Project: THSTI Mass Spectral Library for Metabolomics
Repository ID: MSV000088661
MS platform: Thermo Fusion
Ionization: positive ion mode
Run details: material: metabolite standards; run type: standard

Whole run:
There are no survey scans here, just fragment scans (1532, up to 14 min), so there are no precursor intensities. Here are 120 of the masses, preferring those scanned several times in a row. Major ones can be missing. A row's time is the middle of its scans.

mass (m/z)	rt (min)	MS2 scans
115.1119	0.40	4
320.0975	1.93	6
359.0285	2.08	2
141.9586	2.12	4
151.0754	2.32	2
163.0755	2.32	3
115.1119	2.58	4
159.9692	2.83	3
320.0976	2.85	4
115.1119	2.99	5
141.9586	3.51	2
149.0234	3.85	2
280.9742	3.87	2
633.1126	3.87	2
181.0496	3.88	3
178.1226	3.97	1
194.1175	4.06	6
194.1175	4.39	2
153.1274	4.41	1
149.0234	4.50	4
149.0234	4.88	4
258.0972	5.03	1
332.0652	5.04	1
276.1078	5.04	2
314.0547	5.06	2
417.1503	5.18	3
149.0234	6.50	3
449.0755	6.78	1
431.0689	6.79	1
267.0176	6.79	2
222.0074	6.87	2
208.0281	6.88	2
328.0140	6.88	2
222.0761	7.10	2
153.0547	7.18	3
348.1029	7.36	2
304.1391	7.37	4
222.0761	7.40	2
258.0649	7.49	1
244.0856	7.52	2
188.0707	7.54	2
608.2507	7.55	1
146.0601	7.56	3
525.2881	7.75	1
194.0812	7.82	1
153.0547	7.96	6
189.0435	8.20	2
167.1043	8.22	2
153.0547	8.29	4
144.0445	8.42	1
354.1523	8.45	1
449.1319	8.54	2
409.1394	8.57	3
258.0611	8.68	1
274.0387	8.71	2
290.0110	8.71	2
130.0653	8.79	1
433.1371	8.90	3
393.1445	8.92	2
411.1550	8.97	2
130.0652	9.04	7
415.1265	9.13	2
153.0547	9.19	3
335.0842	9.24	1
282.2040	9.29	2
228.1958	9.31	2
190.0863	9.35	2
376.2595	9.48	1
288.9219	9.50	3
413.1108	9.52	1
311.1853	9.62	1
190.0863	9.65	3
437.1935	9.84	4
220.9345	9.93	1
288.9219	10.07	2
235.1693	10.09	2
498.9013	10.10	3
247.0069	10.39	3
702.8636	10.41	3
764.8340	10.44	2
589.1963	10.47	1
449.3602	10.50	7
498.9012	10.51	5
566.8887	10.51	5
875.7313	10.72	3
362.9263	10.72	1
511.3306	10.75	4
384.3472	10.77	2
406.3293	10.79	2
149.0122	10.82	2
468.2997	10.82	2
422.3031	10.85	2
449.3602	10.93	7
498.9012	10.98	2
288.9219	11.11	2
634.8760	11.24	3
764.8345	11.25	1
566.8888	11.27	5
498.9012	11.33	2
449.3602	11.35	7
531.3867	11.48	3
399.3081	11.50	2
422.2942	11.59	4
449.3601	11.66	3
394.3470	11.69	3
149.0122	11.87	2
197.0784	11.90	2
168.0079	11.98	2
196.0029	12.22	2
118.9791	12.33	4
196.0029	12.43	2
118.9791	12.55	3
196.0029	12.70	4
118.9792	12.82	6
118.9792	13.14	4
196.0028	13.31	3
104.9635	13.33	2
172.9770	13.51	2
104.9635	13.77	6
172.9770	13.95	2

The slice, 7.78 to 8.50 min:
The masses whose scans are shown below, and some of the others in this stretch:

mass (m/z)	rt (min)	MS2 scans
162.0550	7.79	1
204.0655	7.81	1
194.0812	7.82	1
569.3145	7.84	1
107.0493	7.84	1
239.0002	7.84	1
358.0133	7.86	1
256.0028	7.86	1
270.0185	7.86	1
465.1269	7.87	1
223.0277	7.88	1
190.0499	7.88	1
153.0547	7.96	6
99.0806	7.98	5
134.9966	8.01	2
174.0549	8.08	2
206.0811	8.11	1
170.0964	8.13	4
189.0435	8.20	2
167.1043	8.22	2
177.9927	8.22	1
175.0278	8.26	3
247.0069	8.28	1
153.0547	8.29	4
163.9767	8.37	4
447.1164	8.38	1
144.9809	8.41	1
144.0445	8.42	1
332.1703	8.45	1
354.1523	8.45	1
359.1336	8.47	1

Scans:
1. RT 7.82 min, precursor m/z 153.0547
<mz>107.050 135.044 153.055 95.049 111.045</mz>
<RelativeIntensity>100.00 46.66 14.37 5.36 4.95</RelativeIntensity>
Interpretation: C8H9O3+; most likely C8H8O3 as [M+H]+. No structure assigned.
Chance of each structure for C8H8O3 [M+H]+:
0.13 2,4'-dihydroxyacetophenone, O=C(CO)c1ccc(O)cc1
0.04 2',4'-dihydroxyacetophenone, CC(=O)c1ccc(O)cc1O
0.83 not listed
Peak assignments:
95.049 = C6H7O+
107.050 = C7H7O+
111.045 = C6H7O2+
135.044 = C8H7O2+
153.055 = C8H9O3+ precursor

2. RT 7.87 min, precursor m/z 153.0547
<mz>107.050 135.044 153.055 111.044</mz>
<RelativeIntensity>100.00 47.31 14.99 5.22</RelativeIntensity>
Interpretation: C8H9O3+; most likely C8H8O3 as [M+H]+. No structure assigned.
Chance of each structure for C8H8O3 [M+H]+:
0.13 2,4'-dihydroxyacetophenone, O=C(CO)c1ccc(O)cc1
0.04 2',4'-dihydroxyacetophenone, CC(=O)c1ccc(O)cc1O
0.83 not listed
Peak assignments:
107.050 = C7H7O+
111.044 = C6H7O2+
135.044 = C8H7O2+
153.055 = C8H9O3+ precursor

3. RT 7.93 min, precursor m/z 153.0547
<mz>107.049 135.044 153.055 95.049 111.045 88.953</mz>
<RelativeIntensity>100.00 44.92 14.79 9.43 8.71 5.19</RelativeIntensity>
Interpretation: The ion is C8H9O3+.
Peak assignments:
95.049 = C6H7O+
107.049 = C7H7O+
111.045 = C6H7O2+
135.044 = C8H7O2+
153.055 = C8H9O3+ precursor

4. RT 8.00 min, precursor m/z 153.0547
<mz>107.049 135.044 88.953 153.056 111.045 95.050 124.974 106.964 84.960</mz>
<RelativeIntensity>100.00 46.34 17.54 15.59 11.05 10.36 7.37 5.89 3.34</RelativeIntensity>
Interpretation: The ion is C8H9O3+.
Peak assignments:
95.050 = C6H7O+
107.049 = C7H7O+
111.045 = C6H7O2+
135.044 = C8H7O2+
153.056 = C8H9O3+ precursor

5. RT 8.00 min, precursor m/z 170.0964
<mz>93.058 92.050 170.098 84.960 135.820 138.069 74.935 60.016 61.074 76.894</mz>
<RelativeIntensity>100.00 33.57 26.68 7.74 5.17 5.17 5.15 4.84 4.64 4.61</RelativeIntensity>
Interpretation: The ion is C12H12N+. Likely class: Benzene and substituted derivatives.
Peak assignments:
92.050 = C6H6N+
93.058 = C6H7N+•
170.098 = C12H12N+ precursor

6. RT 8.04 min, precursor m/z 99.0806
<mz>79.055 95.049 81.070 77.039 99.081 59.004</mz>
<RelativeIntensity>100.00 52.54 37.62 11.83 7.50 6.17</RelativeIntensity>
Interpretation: C6H11O+; most likely C6H10O as [M+H]+. No structure assigned.

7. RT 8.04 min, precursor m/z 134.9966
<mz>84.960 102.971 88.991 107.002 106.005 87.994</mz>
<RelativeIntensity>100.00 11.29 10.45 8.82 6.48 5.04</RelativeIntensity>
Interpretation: Reads as calcium adduct ion (CaC2H7O4+).

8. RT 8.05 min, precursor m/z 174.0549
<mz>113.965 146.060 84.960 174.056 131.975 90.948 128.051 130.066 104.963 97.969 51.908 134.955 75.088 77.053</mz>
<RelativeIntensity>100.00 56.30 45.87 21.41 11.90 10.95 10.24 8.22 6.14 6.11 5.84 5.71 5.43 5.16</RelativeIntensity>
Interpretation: C10H8NO2+; most likely C10H7NO2 as [M+H]+. No structure assigned. Some main peaks are unassigned, so the spectrum may be mixed.

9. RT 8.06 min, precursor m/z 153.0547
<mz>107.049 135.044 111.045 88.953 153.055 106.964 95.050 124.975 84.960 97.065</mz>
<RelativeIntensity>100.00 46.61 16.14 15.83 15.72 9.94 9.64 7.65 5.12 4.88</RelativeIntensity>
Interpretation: The ion is C8H9O3+.
Peak assignments:
95.050 = C6H7O+
97.065 = C6H9O+
107.049 = C7H7O+
111.045 = C6H7O2+
135.044 = C8H7O2+
153.055 = C8H9O3+ precursor

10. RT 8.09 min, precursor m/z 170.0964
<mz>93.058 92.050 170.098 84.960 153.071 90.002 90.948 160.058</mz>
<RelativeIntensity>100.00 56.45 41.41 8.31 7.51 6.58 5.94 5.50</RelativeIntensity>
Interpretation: The ion is C12H12N+. Likely class: Benzene and substituted derivatives.
Peak assignments:
92.050 = C6H6N+
93.058 = C6H7N+•
153.071 = C12H9+
170.098 = C12H12N+ precursor

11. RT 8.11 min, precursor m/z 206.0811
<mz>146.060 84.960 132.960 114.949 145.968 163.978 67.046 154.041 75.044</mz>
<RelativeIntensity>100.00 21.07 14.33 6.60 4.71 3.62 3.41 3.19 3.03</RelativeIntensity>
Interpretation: C11H12NO3+; most likely C11H11NO3 as [M+H]+. No structure assigned.
Peak assignments:
146.060 = C9H8NO+

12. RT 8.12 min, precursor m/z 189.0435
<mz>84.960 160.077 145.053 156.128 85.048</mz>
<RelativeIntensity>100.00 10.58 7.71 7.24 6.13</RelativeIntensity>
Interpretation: Reads as calcium adduct ion (CaC6H13O4+).

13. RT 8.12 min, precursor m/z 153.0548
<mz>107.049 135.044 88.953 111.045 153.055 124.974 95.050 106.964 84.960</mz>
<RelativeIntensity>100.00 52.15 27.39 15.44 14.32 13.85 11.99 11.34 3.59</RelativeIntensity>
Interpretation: The ion is C8H9O3+.
Peak assignments:
95.050 = C6H7O+
107.049 = C7H7O+
111.045 = C6H7O2+
135.044 = C8H7O2+
153.055 = C8H9O3+ precursor

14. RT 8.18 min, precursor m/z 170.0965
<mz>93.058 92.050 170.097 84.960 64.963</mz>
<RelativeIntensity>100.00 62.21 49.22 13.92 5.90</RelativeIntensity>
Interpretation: The ion is C12H12N+. Likely class: Benzene and substituted derivatives.
Peak assignments:
92.050 = C6H6N+
93.058 = C6H7N+•
170.097 = C12H12N+ precursor

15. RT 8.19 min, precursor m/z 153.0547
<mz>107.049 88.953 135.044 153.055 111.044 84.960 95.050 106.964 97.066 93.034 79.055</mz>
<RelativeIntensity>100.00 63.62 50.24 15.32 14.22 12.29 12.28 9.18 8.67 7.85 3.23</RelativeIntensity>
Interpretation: The ion is C8H9O3+.
Peak assignments:
93.034 = C6H5O+
95.050 = C6H7O+
97.066 = C6H9O+
107.049 = C7H7O+
111.044 = C6H7O2+
135.044 = C8H7O2+
153.055 = C8H9O3+ precursor

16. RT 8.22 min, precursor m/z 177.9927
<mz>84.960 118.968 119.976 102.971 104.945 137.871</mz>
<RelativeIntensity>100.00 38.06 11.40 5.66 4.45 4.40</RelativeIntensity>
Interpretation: Reads as inorganic or metal-containing ion.

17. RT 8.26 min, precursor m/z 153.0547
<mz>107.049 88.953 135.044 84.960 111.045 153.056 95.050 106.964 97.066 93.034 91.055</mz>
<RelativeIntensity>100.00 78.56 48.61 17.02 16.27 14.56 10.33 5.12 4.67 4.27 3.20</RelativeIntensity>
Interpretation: The ion is C8H9O3+.
Peak assignments:
93.034 = C6H5O+
95.050 = C6H7O+
97.066 = C6H9O+
107.049 = C7H7O+
111.045 = C6H7O2+
135.044 = C8H7O2+
153.056 = C8H9O3+ precursor

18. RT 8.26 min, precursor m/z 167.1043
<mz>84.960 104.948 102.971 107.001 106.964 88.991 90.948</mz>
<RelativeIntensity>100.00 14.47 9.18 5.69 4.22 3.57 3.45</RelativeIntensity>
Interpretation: Reads as inorganic or metal-containing ion. A better scan would help confirm this.

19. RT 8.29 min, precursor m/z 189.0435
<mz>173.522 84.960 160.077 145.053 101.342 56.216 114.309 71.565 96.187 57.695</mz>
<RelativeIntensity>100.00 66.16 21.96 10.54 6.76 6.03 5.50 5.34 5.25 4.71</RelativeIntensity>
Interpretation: Reads as calcium adduct ion (CaC6H13O4+).

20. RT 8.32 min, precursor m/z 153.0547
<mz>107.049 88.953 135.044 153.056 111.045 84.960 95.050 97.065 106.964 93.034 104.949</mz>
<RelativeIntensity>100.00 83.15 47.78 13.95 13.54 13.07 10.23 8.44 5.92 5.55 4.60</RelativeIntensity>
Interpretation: The ion is C8H9O3+.
Peak assignments:
93.034 = C6H5O+
95.050 = C6H7O+
97.065 = C6H9O+
107.049 = C7H7O+
111.045 = C6H7O2+
135.044 = C8H7O2+
153.056 = C8H9O3+ precursor

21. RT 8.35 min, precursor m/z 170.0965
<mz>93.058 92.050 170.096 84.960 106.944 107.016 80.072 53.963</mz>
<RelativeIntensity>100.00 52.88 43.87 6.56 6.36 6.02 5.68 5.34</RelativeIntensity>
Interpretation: The ion is C12H12N+. Likely class: Benzene and substituted derivatives.
Peak assignments:
92.050 = C6H6N+
93.058 = C6H7N+•
170.096 = C12H12N+ precursor

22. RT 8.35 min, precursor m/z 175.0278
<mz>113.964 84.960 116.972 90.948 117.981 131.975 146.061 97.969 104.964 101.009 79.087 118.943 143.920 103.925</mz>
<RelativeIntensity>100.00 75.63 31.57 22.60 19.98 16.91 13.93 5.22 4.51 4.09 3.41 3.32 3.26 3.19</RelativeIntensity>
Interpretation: Reads as inorganic or metal-containing ion.

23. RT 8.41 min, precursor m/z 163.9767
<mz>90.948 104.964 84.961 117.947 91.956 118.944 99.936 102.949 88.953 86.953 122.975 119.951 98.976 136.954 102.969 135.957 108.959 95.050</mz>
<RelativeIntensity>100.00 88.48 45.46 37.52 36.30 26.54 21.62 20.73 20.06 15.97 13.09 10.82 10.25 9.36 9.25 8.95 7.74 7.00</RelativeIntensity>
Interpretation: Reads as inorganic or metal-containing ion.

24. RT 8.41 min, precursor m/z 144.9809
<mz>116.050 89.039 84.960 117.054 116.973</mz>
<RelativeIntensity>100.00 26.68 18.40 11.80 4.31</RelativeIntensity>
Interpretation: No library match. No confident formula. Neutral losses: C2H4O2 to 84.960.

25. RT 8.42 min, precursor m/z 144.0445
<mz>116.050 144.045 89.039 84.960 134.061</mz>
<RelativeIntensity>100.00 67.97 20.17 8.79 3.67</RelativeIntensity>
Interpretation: Best ion formula, uncertain: C9H6NO+.
Chance of each structure for C9H5NO [M+H]+:
0.06 2-isocyanatoethynylbenzene, O=C=NC#Cc1ccccc1
0.05 O=C=NC1=Cc2ccccc21 (in silico)
0.89 not listed
Peak assignments:
89.039 = C7H5+
116.050 = C8H6N+
144.045 = C9H6NO+ precursor

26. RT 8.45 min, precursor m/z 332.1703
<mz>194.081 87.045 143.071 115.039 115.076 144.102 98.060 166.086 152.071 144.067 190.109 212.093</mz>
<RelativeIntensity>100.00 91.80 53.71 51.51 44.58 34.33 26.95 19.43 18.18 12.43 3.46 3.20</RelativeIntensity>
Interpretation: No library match. Candidate ion formulas, none certain: C15H26NO7+, score 0.83. If C15H26NO7+: fragment formulas: 166.086 C9H12NO2+, 152.071 C8H10NO2+, 143.071 C7H11O3+, 115.076 C6H11O2+, 115.039 C5H7O3+, 87.045 C4H7O2+.

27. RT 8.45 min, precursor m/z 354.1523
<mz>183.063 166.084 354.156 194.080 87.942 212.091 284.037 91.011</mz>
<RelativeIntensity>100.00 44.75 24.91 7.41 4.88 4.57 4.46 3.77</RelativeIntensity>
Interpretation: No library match. Candidate ion formulas, none certain: C15H25NNaO7+, score 0.46.

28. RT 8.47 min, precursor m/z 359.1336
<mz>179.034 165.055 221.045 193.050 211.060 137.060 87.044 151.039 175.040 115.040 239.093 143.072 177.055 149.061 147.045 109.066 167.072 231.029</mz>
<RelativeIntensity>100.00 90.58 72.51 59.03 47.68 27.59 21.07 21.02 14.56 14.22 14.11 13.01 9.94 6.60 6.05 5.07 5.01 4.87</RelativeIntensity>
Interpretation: C16H23O9+; most likely C16H22O9 as [M+H]+. No structure assigned.
Peak assignments:
87.044 = C4H7O2+
109.066 = C7H9O+
115.040 = C5H7O3+
137.060 = C8H9O2+
143.072 = C7H11O3+
147.045 = C9H7O2+
149.061 = C9H9O2+
151.039 = C8H7O3+
165.055 = C9H9O3+
167.072 = C9H11O3+
175.040 = C10H7O3+
177.055 = C10H9O3+
179.034 = C9H7O4+
193.050 = C10H9O4+
211.060 = C10H11O5+

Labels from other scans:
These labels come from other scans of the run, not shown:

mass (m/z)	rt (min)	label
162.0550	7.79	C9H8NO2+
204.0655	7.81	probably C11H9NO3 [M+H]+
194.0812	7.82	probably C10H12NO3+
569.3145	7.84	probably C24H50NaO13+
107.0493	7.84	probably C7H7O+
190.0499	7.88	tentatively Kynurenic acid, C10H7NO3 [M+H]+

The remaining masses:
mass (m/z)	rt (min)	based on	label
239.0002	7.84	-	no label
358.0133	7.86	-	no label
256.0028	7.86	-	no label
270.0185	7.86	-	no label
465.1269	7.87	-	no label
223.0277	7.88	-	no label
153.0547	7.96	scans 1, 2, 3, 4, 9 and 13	probably C8H8O3 [M+H]+
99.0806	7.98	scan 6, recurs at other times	probably C6H10O [M+H]+ (perhaps background, or a peak's tail)
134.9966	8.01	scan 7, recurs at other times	probably a calcium adduct ion (perhaps background, or a peak's tail)
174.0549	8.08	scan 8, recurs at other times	probably C10H7NO2 [M+H]+ (the spectrum may be mixed) (perhaps background, or a peak's tail)
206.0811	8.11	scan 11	probably C11H11NO3 [M+H]+
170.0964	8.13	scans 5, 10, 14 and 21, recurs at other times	C12H12N+ (perhaps background, or a peak's tail)
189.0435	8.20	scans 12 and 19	probably a calcium adduct ion
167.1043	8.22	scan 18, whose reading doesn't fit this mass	no label
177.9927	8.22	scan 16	probably an inorganic or metal-containing ion
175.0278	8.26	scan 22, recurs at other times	probably an inorganic or metal-containing ion (perhaps background, or a peak's tail)
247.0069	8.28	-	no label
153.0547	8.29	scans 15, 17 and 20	C8H9O3+
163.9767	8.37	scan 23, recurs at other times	probably an inorganic or metal-containing ion (perhaps background, or a peak's tail)
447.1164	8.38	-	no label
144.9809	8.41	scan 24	no label
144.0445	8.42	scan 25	tentatively C9H6NO+
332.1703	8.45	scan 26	no label
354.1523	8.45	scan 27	no label
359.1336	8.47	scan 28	probably C16H22O9 [M+H]+